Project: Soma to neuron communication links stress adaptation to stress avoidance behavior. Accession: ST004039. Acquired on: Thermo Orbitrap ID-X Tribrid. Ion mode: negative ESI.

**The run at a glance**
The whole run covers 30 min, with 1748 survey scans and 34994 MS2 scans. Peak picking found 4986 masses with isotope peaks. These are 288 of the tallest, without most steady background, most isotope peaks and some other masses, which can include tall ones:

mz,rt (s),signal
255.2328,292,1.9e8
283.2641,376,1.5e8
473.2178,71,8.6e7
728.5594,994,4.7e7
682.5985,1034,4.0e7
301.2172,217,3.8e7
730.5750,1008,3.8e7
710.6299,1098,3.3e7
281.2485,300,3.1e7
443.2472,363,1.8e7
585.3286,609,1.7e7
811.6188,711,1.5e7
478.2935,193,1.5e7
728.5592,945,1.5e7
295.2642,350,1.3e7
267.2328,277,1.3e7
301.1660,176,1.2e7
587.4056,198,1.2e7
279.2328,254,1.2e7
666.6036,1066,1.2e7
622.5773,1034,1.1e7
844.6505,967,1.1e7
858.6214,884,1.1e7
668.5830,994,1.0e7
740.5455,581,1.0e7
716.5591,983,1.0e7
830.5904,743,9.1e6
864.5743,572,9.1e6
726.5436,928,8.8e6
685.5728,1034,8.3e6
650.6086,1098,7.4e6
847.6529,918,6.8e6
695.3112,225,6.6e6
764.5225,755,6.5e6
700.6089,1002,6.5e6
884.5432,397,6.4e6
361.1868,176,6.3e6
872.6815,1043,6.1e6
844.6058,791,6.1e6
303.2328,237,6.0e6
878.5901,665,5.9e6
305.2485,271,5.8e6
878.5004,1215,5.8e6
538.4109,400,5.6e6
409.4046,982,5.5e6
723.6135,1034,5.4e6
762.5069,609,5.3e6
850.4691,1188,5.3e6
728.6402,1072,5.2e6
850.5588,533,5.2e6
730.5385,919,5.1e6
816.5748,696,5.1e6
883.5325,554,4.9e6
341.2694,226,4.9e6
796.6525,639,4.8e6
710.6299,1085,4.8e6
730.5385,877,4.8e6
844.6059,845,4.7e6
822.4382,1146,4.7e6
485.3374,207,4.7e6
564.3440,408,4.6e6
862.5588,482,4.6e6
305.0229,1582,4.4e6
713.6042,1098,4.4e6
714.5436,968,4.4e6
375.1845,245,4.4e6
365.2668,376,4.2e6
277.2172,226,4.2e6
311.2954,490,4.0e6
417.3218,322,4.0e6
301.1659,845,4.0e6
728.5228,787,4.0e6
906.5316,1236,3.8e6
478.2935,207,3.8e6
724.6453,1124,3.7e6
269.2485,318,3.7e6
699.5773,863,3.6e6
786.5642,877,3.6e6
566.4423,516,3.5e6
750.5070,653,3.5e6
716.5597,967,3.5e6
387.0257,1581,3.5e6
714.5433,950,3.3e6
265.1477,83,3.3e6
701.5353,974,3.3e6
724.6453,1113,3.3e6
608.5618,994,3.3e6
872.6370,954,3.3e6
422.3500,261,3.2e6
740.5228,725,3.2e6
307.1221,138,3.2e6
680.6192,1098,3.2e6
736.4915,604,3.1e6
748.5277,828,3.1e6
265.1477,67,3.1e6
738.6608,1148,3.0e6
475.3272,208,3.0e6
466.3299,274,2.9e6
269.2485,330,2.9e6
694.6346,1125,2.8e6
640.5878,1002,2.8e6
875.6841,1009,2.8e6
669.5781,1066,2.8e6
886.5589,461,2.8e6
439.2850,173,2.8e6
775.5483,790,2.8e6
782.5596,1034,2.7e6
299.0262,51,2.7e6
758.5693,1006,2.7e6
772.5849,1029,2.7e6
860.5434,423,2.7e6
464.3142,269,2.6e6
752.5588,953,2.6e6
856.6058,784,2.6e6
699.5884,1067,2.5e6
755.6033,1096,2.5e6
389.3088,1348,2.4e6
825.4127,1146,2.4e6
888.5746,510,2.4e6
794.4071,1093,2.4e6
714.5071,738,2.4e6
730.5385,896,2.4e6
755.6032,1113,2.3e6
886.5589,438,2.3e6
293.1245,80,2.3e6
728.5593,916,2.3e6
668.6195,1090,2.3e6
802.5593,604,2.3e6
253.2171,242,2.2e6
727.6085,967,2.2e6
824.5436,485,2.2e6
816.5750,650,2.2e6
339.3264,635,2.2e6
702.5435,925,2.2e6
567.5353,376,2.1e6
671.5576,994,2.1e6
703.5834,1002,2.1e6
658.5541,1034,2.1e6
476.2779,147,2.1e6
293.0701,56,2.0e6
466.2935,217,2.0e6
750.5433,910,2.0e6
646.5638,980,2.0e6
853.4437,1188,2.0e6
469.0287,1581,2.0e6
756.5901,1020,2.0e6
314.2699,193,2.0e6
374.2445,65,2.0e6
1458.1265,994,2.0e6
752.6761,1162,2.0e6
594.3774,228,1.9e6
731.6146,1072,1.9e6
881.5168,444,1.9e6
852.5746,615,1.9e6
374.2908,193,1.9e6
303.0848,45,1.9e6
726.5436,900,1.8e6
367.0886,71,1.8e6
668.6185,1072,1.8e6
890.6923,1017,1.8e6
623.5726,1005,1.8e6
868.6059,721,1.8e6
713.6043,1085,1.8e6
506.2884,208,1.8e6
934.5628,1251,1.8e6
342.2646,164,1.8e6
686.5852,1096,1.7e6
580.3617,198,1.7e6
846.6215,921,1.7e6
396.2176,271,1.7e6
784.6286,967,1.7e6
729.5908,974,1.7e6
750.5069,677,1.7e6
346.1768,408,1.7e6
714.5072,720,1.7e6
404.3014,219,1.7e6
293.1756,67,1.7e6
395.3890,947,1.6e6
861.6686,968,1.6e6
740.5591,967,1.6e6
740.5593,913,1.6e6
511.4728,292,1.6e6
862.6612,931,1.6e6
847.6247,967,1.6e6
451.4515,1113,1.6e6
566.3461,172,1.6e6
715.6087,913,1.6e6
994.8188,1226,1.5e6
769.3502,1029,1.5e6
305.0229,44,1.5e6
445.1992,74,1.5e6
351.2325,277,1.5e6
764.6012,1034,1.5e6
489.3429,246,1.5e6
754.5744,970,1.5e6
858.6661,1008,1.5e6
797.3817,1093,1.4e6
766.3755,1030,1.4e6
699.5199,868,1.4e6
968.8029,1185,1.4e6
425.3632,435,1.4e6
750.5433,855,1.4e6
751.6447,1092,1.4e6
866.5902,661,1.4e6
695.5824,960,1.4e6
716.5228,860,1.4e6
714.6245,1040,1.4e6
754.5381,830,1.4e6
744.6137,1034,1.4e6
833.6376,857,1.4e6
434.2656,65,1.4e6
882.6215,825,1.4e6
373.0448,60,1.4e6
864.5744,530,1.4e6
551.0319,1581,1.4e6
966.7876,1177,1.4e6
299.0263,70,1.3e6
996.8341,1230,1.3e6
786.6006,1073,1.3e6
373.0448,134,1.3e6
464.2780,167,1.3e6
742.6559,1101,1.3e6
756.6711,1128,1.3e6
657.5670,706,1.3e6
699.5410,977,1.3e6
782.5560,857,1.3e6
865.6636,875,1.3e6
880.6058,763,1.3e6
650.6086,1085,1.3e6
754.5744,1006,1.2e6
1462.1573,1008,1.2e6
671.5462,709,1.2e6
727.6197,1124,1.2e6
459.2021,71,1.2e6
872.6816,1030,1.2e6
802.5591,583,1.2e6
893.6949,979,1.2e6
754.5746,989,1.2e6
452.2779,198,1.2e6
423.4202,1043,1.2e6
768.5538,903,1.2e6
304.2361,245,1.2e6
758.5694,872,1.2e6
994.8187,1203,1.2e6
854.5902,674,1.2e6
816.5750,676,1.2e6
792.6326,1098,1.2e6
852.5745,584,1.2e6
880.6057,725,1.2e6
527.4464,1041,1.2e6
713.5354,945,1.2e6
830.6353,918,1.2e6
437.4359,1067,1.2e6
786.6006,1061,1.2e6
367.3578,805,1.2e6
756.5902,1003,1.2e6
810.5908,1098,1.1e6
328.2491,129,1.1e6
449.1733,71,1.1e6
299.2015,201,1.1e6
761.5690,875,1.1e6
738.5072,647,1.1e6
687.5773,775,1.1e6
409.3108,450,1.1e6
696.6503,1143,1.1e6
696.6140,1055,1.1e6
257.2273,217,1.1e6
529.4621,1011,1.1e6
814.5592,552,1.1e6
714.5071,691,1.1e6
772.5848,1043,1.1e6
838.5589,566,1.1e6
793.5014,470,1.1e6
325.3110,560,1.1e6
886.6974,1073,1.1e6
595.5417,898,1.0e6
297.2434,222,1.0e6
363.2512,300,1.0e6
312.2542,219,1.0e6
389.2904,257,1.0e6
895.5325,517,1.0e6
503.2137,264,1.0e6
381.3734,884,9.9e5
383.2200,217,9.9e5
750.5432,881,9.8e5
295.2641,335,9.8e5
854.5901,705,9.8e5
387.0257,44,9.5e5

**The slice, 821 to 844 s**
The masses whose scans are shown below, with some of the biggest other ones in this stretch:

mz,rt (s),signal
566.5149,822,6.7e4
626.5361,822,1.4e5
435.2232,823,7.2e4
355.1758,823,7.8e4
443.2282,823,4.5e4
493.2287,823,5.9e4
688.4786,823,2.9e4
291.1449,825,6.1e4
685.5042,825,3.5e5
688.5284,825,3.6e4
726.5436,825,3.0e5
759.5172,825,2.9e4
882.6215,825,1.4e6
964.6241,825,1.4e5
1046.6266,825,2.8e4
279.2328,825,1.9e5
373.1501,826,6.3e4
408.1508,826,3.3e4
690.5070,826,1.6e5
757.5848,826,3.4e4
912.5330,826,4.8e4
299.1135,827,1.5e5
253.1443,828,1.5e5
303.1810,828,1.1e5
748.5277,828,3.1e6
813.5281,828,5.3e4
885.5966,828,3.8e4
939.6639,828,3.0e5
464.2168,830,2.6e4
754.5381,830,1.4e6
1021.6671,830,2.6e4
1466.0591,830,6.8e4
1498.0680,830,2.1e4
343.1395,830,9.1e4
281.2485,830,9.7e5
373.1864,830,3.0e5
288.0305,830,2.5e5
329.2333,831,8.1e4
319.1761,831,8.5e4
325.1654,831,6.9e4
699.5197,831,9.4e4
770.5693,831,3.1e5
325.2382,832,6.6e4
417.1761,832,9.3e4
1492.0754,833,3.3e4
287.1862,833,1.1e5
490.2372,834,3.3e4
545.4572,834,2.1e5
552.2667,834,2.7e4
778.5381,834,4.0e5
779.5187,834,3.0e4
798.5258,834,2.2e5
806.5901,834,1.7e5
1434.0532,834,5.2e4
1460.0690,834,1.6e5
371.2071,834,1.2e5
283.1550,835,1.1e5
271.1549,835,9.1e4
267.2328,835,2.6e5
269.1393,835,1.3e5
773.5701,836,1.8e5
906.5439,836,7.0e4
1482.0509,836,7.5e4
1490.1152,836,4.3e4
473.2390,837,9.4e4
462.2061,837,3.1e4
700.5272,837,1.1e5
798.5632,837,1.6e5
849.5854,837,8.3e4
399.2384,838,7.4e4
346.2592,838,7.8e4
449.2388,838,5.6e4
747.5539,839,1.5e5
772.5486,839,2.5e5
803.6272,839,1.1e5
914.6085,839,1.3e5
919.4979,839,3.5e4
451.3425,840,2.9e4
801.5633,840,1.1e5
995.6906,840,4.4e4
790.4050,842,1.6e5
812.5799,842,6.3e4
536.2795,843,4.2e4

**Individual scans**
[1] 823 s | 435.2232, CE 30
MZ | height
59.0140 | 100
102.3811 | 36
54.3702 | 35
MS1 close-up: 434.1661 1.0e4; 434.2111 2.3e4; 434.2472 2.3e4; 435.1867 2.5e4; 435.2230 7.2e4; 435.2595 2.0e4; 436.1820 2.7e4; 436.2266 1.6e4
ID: Composition C20H35O10-; not identified further. This scan alone may not settle the call. Estimated probability 0.92.
Assigned peaks:
  m/z 59.0140 C2H3O2-

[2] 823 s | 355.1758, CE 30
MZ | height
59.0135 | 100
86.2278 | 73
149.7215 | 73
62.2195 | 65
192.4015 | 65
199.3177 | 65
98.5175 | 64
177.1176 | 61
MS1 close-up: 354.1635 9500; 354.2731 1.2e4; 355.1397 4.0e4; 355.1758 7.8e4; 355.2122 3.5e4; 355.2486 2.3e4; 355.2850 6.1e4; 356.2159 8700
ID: Ion formula probably C18H27O7-. This scan alone may not settle the call. Much of the strong signal is not assigned to this ion. The spectrum may be mixed.

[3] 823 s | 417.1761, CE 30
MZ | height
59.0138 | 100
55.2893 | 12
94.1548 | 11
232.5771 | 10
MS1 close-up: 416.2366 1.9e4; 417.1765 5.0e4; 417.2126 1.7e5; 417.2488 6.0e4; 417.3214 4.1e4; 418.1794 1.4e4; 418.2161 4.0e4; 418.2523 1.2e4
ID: Composition C19H29O10-; not identified further. This scan alone may not settle the call. Estimated probability 0.96. The spectrum may be mixed.
Assigned peaks:
  m/z 59.0138 C2H3O2-

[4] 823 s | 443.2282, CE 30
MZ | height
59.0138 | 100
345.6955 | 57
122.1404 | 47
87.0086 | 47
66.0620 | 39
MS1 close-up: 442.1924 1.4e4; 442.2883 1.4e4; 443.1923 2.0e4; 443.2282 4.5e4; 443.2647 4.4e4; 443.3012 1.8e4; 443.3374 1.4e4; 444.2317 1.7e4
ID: Ion formula probably C22H35O9-. This ion alone may not settle the call. Estimated probability 0.74. The spectrum may be mixed.
Assigned peaks:
  m/z 59.0138 C2H3O2-
  m/z 87.0086 C3H3O3-

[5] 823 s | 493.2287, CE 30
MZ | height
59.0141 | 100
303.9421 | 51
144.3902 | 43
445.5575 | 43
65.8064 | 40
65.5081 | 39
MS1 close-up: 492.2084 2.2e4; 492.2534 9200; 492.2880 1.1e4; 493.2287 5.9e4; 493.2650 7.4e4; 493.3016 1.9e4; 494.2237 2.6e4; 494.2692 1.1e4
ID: Composition C22H37O12-; not identified further. This ion alone may not settle the call. Much of the strong signal is not assigned to this ion. The spectrum may be mixed.

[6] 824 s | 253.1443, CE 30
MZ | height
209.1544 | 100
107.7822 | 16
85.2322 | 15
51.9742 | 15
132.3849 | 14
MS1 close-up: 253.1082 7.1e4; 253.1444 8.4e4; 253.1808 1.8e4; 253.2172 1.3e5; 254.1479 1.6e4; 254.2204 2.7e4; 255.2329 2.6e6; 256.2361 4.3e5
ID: Likely formula C14H22O4 ([M-H]-, ion C14H21O4-). This scan alone may not settle the call. Estimated probability 0.81. The spectrum may be mixed.
Candidates for C14H22O4 [M-H]-, with the chance of each:
  C=C1C(=O)OC(CCCCCCCC)C1C(=O)O, p=23%
  4-methyl-2-octyl-5-oxo-2H-furan-3-carboxylic acid, CCCCCCCCC1OC(=O)C(C)=C1C(=O)O, p=3%
  something else, p=74%
Assigned peaks:
  m/z 209.1544 C13H21O2- loss of CO2

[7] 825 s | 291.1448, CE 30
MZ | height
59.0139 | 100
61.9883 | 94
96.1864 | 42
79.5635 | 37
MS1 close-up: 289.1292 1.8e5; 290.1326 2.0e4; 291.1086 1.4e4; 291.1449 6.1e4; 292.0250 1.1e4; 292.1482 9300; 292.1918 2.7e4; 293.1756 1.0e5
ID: Ion formula probably C13H23O7-. This ion alone may not settle the call. Much of the strong signal is not assigned to this ion.

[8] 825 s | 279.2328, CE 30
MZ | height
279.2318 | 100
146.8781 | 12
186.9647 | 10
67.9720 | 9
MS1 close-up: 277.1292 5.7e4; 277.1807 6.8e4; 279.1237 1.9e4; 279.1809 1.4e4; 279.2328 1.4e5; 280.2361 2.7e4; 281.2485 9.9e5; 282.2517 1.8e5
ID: Ion formula probably C18H31O2-. Possibly formed in the source.

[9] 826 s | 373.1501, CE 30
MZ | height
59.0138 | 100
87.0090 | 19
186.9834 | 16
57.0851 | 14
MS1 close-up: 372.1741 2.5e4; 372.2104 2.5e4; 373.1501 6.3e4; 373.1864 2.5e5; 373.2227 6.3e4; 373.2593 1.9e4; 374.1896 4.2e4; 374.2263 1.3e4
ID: Ion formula probably C17H25O9-. Estimated probability 0.86. The spectrum may be mixed.
Assigned peaks:
  m/z 59.0138 C2H3O2-
  m/z 87.0090 C3H3O3-

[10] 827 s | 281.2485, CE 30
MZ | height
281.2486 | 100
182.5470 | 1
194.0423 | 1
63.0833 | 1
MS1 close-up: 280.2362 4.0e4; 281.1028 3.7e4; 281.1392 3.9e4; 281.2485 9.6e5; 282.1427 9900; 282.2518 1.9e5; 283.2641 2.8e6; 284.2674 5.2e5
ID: Ion formula probably C18H33O2-. This scan alone may not settle the call.

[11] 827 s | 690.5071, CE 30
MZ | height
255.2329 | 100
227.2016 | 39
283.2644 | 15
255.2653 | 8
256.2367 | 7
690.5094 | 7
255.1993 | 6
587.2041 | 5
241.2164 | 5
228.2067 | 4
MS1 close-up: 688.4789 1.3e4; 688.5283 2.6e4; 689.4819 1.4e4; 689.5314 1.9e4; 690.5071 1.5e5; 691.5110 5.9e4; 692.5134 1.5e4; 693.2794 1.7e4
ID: PE 16:0_16:0, C37H74NO8P, [M-H]- (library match). The spectrum gives chain length, not branching or attachment site.
Assigned peaks:
  m/z 227.2016 C14H27O2-
  m/z 241.2164 C15H29O2-
  m/z 255.2329 C16H31O2-
  m/z 283.2644 C18H35O2-
  m/z 690.5094 precursor

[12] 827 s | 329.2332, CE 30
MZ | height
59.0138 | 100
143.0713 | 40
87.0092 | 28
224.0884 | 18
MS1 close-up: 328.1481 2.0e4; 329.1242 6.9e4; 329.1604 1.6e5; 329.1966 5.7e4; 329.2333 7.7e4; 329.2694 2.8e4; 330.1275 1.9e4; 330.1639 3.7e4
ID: Ion formula probably C18H33O5-. Estimated probability 0.57. The spectrum may be mixed.
Assigned peaks:
  m/z 59.0138 C2H3O2-
  m/z 87.0092 C3H3O3-
  m/z 143.0713 C7H11O3- loss of C11H22O2

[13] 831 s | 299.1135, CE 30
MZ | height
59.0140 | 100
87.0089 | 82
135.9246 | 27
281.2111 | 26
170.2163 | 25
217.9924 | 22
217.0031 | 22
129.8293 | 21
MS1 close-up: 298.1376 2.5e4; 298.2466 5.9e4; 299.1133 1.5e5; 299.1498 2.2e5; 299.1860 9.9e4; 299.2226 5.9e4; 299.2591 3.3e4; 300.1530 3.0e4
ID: Ion formula probably C14H19O7-. This scan alone may not settle the call. Estimated probability 0.88. The spectrum may be mixed.
Assigned peaks:
  m/z 59.0140 C2H3O2-
  m/z 87.0089 C3H3O3-

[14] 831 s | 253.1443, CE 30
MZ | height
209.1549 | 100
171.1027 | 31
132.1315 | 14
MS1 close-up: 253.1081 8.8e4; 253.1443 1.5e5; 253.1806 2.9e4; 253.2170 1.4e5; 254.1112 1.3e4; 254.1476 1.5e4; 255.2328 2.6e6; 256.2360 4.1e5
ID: Likely formula C14H22O4 ([M-H]-, ion C14H21O4-). Estimated probability 0.75. The spectrum may be mixed.
Candidates for C14H22O4 [M-H]-, with the chance of each:
  C=C1C(=O)OC(CCCCCCCC)C1C(=O)O, p=26%
  4-methyl-2-octyl-5-oxo-2H-furan-3-carboxylic acid, CCCCCCCCC1OC(=O)C(C)=C1C(=O)O, p=5%
  something else, p=69%
Assigned peaks:
  m/z 171.1027 C9H15O3- loss of C5H6O
  m/z 209.1549 C13H21O2- loss of CO2

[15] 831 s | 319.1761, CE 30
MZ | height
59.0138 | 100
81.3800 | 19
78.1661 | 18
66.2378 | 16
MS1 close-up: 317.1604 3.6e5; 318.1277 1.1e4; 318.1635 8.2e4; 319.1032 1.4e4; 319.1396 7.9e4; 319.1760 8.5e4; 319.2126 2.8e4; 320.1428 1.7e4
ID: Composition C15H27O7-; not identified further. This scan alone may not settle the call. Estimated probability 0.91. The spectrum may be mixed.
Assigned peaks:
  m/z 59.0138 C2H3O2-

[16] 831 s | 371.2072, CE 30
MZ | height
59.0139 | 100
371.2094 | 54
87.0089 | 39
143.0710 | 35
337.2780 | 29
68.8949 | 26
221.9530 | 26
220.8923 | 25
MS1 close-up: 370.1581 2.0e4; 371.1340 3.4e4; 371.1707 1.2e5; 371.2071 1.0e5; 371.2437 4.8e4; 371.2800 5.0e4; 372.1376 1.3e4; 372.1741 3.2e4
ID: Composition C19H31O7-; not identified further. This scan alone may not settle the call. Estimated probability 0.91. The spectrum may be mixed.
Assigned peaks:
  m/z 59.0139 C2H3O2-
  m/z 87.0089 C3H3O3-
  m/z 143.0710 C7H11O3-
  m/z 371.2094 precursor

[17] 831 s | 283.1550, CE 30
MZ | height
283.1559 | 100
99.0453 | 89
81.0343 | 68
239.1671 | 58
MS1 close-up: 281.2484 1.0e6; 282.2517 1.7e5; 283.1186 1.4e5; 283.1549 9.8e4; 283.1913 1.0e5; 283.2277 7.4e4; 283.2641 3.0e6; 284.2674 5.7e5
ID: Ion formula probably C15H23O5-. Estimated probability 0.66. The spectrum may be mixed.
Assigned peaks:
  m/z 81.0343 C5H5O-
  m/z 99.0453 C5H7O2- loss of C10H16O3
  m/z 283.1559 precursor

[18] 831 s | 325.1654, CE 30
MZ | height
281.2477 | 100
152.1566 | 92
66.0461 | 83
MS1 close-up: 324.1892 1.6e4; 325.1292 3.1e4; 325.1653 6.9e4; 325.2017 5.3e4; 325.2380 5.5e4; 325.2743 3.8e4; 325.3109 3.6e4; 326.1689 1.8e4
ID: Ion formula probably C17H25O6-. This ion alone may not settle the call. The spectrum may be mixed.

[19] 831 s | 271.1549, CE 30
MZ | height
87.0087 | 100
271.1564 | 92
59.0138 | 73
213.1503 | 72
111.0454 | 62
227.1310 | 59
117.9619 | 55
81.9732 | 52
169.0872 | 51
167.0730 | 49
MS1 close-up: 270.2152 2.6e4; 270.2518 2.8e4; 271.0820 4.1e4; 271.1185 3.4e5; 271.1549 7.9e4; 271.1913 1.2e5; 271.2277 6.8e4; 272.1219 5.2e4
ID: Ion formula probably C14H23O5-. Estimated probability 0.61. The spectrum may be mixed.
Assigned peaks:
  m/z 59.0138 C2H3O2-
  m/z 87.0087 C3H3O3- loss of C11H20O2
  m/z 111.0454 C6H7O2- loss of C8H16O3
  m/z 169.0872 C9H13O3- loss of C5H10O2
  m/z 213.1503 C12H21O3- loss of C2H2O2
  m/z 271.1564 precursor

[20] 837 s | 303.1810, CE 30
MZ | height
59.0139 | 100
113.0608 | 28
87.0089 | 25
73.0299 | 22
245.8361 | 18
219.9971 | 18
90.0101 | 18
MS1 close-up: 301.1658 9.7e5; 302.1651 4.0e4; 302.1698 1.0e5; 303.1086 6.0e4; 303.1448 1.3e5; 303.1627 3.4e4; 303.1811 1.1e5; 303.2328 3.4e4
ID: Ion formula probably C15H27O6-. Estimated probability 0.62. The spectrum may be mixed.
Assigned peaks:
  m/z 59.0139 C2H3O2-
  m/z 73.0299 C3H5O2-
  m/z 87.0089 C3H3O3-
  m/z 113.0608 C6H9O2- loss of C9H18O4

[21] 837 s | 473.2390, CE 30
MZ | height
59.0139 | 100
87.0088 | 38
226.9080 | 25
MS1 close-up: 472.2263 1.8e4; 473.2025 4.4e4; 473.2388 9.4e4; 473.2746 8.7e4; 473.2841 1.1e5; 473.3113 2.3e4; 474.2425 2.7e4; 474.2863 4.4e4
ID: Ion formula probably C23H37O10-. This scan alone may not settle the call. Estimated probability 0.77. The spectrum may be mixed.
Assigned peaks:
  m/z 59.0139 C2H3O2-
  m/z 87.0088 C3H3O3-

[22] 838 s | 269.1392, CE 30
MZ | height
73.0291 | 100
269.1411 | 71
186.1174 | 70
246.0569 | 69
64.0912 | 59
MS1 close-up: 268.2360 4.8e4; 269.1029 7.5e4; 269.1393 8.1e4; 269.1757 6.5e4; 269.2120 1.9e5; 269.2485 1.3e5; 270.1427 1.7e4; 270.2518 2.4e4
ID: Ion formula probably C14H21O5-. The spectrum may be mixed.

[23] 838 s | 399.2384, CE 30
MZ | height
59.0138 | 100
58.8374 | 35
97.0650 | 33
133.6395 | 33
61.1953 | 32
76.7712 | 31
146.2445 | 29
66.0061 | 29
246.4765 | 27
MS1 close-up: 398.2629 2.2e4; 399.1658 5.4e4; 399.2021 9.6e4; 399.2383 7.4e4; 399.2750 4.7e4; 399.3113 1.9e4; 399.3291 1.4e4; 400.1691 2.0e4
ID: Composition C21H35O7-; not identified further. This scan alone may not settle the call. Much of the strong signal is not assigned to this ion. The spectrum may be mixed.

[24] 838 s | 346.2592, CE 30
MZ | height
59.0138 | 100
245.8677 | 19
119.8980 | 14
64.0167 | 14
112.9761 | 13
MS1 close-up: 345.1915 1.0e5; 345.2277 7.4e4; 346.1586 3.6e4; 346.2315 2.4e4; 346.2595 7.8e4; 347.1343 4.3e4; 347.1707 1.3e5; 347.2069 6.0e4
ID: Ion formula probably C18H36NO5-. Estimated probability 0.85.
Assigned peaks:
  m/z 59.0138 C2H3O2-

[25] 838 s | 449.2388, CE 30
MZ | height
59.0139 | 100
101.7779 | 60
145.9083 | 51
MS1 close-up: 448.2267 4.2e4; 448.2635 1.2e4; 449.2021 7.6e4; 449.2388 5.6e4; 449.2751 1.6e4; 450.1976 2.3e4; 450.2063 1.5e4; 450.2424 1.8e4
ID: Ion formula probably C21H37O10-. This ion alone may not settle the call. Much of the strong signal is not assigned to this ion. The spectrum may be mixed.

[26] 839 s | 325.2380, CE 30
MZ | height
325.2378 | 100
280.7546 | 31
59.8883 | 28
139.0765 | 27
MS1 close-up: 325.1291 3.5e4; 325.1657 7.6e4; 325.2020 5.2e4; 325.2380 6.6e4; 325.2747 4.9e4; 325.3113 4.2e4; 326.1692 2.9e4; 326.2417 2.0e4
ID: Ion formula probably C19H33O4-. This scan alone may not settle the call. The spectrum may be mixed.

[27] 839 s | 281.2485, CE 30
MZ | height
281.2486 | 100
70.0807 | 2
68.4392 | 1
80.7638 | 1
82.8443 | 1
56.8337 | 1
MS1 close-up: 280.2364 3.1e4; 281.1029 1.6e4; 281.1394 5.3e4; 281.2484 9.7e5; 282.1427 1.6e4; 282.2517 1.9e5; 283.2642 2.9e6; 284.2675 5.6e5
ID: Ion formula probably C18H33O2-. This ion alone may not settle the call.

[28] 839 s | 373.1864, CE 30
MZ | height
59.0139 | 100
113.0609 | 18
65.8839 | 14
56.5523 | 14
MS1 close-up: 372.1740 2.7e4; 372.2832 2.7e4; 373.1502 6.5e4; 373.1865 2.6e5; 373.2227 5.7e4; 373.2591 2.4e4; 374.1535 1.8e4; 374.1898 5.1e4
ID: Composition C18H29O8-; not identified further. Estimated probability 0.95.
Assigned peaks:
  m/z 59.0139 C2H3O2-
  m/z 113.0609 C6H9O2-

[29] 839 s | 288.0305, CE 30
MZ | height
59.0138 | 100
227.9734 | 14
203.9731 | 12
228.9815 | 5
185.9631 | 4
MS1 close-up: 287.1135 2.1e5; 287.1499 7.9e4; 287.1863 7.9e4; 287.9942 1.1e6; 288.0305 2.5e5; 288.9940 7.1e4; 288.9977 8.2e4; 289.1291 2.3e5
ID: Candidate ion formulas, none certain: C11H12Cl2N3O2-, score 0.62. The first would be C11H13Cl2N3O2 as [M-H]-. If C11H12Cl2N3O2-: assigned product ions: 227.9734 C8H4Cl2N3O-, 203.9731 C6H4Cl2N3O-, 185.9631 C6H2Cl2N3-, 59.0138 C2H3O2-. The spectrum may be mixed.

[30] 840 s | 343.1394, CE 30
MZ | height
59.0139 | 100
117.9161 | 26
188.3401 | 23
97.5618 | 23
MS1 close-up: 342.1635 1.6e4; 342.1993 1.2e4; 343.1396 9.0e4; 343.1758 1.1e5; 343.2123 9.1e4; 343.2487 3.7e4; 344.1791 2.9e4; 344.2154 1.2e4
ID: Composition C16H23O8-; not identified further. This scan alone may not settle the call. Estimated probability 0.94. The spectrum may be mixed.
Assigned peaks:
  m/z 59.0139 C2H3O2-

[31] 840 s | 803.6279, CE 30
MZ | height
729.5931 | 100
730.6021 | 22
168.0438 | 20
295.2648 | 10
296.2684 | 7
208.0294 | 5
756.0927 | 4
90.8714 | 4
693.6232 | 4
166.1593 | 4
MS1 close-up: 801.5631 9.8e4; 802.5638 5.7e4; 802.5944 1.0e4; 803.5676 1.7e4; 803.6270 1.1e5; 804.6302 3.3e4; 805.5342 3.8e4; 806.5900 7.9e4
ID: Likely formula C42H85N2O6P ([M+CH3COO]-, ion C44H88N2O8P-). Estimated probability 0.73. Likely class: Sphingolipids.
Assigned peaks:
  m/z 168.0438 C4H11NO4P-
  m/z 295.2648 C19H35O2-
  m/z 729.5931 C41H82N2O6P- loss of C3H6O2

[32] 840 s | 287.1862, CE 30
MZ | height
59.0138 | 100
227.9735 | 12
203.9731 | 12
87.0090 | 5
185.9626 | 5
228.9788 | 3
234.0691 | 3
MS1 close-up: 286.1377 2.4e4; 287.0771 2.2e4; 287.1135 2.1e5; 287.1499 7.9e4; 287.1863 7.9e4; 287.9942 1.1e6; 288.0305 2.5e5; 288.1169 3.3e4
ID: Ion formula probably C15H27O5-. This ion alone may not settle the call. Estimated probability 0.73. The spectrum may be mixed.
Assigned peaks:
  m/z 59.0138 C2H3O2-
  m/z 87.0090 C3H3O3-

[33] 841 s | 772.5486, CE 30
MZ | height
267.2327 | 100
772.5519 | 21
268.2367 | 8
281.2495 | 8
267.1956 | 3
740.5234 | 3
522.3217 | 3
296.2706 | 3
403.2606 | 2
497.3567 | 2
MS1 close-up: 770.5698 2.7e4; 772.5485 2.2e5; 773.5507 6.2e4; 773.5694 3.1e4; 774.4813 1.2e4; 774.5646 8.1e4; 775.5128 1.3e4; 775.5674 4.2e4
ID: Likely formula C42H80NO9P ([M-H]-, ion C42H79NO9P-). Estimated probability 0.88.
Assigned peaks:
  m/z 267.2327 C17H31O2-
  m/z 281.2495 C18H33O2-
  m/z 772.5519 precursor

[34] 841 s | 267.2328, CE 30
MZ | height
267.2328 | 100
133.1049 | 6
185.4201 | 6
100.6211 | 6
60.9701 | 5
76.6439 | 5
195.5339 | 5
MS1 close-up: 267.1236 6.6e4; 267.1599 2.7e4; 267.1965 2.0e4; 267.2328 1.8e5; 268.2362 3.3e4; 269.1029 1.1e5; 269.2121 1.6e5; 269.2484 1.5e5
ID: Composition C17H31O2-; not identified further. Possibly formed in the source.

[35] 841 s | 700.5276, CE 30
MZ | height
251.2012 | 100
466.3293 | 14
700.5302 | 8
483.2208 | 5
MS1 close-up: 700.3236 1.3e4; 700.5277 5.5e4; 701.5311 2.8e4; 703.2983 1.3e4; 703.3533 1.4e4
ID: Likely the lipid PE O-34:2 (C39H76NO7P, [M-H]-). Estimated probability 0.72.
Assigned peaks:
  m/z 251.2012 C16H27O2-
  m/z 466.3293 C23H49NO6P-
  m/z 700.5302 precursor

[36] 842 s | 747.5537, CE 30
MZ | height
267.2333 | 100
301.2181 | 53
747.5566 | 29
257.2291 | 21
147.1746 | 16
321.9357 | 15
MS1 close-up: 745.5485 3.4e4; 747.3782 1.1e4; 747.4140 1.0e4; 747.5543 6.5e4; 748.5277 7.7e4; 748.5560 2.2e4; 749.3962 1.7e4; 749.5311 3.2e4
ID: Ion formula probably C41H80O9P-.
Assigned peaks:
  m/z 267.2333 C17H31O2-
  m/z 301.2181 C20H29O2-
  m/z 747.5566 precursor

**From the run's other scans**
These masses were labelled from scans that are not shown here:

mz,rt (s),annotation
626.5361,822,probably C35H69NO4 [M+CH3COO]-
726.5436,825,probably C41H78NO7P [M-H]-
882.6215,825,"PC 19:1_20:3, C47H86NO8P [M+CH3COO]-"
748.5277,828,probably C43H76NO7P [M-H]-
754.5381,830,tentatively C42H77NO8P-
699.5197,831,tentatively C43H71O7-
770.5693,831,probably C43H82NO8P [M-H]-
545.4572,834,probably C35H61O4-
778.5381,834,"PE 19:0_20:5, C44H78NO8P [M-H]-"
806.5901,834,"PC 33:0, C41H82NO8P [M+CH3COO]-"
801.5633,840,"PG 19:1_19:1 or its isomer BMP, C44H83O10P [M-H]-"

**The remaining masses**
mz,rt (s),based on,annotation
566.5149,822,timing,probably [M-H]- of the molecule that gives 626.5361 (C35H69NO4)
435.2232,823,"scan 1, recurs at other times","probably C20H35O10- (perhaps background, or a peak's tail)"
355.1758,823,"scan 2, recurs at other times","tentatively C18H27O7- (the spectrum may be mixed) (perhaps background, or a peak's tail)"
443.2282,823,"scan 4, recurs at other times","tentatively C22H35O9- (the spectrum may be mixed) (perhaps background, or a peak's tail)"
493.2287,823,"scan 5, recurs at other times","probably C22H37O12- (the spectrum may be mixed) (perhaps background, or a peak's tail)"
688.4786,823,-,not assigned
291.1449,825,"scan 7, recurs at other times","tentatively C13H23O7- (the spectrum may be mixed) (perhaps background, or a peak's tail)"
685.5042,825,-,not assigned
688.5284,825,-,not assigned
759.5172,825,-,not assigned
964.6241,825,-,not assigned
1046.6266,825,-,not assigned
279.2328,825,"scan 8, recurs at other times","tentatively C18H31O2- (perhaps background, or a peak's tail)"
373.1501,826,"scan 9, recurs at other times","tentatively C17H25O9- (the spectrum may be mixed) (perhaps background, or a peak's tail)"
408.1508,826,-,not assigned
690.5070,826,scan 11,"putatively PE 16:0_16:0, C37H74NO8P [M-H]-"
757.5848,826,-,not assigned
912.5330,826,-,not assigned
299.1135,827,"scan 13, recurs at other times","tentatively C14H19O7- (the spectrum may be mixed) (perhaps background, or a peak's tail)"
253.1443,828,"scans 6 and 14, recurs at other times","probably C14H22O4 [M-H]- (the spectrum may be mixed) (perhaps background, or a peak's tail)"
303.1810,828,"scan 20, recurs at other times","tentatively C15H27O6- (the spectrum may be mixed) (perhaps background, or a peak's tail)"
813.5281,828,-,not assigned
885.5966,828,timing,probably [M+NO3]- of the molecule that gives 882.6215 (PC 19:1_20:3)
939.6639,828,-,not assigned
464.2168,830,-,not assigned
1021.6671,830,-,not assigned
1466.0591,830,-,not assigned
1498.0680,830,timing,probably [2M-H]- of the molecule that gives 748.5277 (C43H76NO7P)
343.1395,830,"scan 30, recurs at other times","probably C16H23O8- (the spectrum may be mixed) (perhaps background, or a peak's tail)"
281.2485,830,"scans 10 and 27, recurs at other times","tentatively C18H33O2- (perhaps background, or a peak's tail)"
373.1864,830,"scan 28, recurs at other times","C18H29O8- (perhaps background, or a peak's tail)"
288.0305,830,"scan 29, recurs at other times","not assigned (perhaps background, or a peak's tail)"
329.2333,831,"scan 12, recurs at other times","tentatively C18H33O5- (the spectrum may be mixed) (perhaps background, or a peak's tail)"
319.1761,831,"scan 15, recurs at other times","probably C15H27O7- (the spectrum may be mixed) (perhaps background, or a peak's tail)"
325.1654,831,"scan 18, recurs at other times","tentatively C17H25O6- (the spectrum may be mixed) (perhaps background, or a peak's tail)"
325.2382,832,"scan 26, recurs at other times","tentatively C19H33O4- (the spectrum may be mixed) (perhaps background, or a peak's tail)"
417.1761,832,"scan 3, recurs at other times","probably C19H29O10- (the spectrum may be mixed) (perhaps background, or a peak's tail)"
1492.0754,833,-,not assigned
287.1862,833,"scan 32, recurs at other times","tentatively C15H27O5- (the spectrum may be mixed) (perhaps background, or a peak's tail)"
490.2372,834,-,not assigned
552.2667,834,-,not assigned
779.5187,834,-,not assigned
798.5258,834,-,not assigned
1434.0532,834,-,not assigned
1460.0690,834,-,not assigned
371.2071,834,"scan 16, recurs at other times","probably C19H31O7- (the spectrum may be mixed) (perhaps background, or a peak's tail)"
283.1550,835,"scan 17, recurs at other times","tentatively C15H23O5- (the spectrum may be mixed) (perhaps background, or a peak's tail)"
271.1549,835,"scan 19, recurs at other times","tentatively C14H23O5- (the spectrum may be mixed) (perhaps background, or a peak's tail)"
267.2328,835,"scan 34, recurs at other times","probably C17H31O2- (perhaps background, or a peak's tail)"
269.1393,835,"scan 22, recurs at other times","tentatively C14H21O5- (the spectrum may be mixed) (perhaps background, or a peak's tail)"
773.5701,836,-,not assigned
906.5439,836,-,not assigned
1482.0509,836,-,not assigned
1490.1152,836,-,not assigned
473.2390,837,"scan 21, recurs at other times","tentatively C23H37O10- (the spectrum may be mixed) (perhaps background, or a peak's tail)"
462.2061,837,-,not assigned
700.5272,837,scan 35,"likely PE O-34:2, C39H76NO7P [M-H]-"
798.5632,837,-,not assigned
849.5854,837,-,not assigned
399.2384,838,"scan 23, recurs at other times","probably C21H35O7- (the spectrum may be mixed) (perhaps background, or a peak's tail)"
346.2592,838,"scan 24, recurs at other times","tentatively C18H36NO5- (perhaps background, or a peak's tail)"
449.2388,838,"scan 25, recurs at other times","tentatively C21H37O10- (the spectrum may be mixed) (perhaps background, or a peak's tail)"
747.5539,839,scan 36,tentatively C41H80O9P-
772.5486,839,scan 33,probably C42H80NO9P [M-H]-
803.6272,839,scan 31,probably C42H85N2O6P [M+CH3COO]-
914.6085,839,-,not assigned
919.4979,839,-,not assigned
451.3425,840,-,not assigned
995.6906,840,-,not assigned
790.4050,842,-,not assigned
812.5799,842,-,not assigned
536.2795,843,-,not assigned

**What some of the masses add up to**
- At 822 s, 2 masses probably come from one molecule, C35H69NO4: 626.5361 [M+CH3COO]- and 566.5149 [M-H]-.
- At 825 s, 2 masses probably come from one molecule, PC 19:1_20:3 (C47H86NO8P): 882.6215 [M+CH3COO]- and 885.5966 [M+NO3]-.
- At 828 s, 2 masses probably come from one molecule, C43H76NO7P: 748.5277 [M-H]- and 1498.0680 [2M-H]-.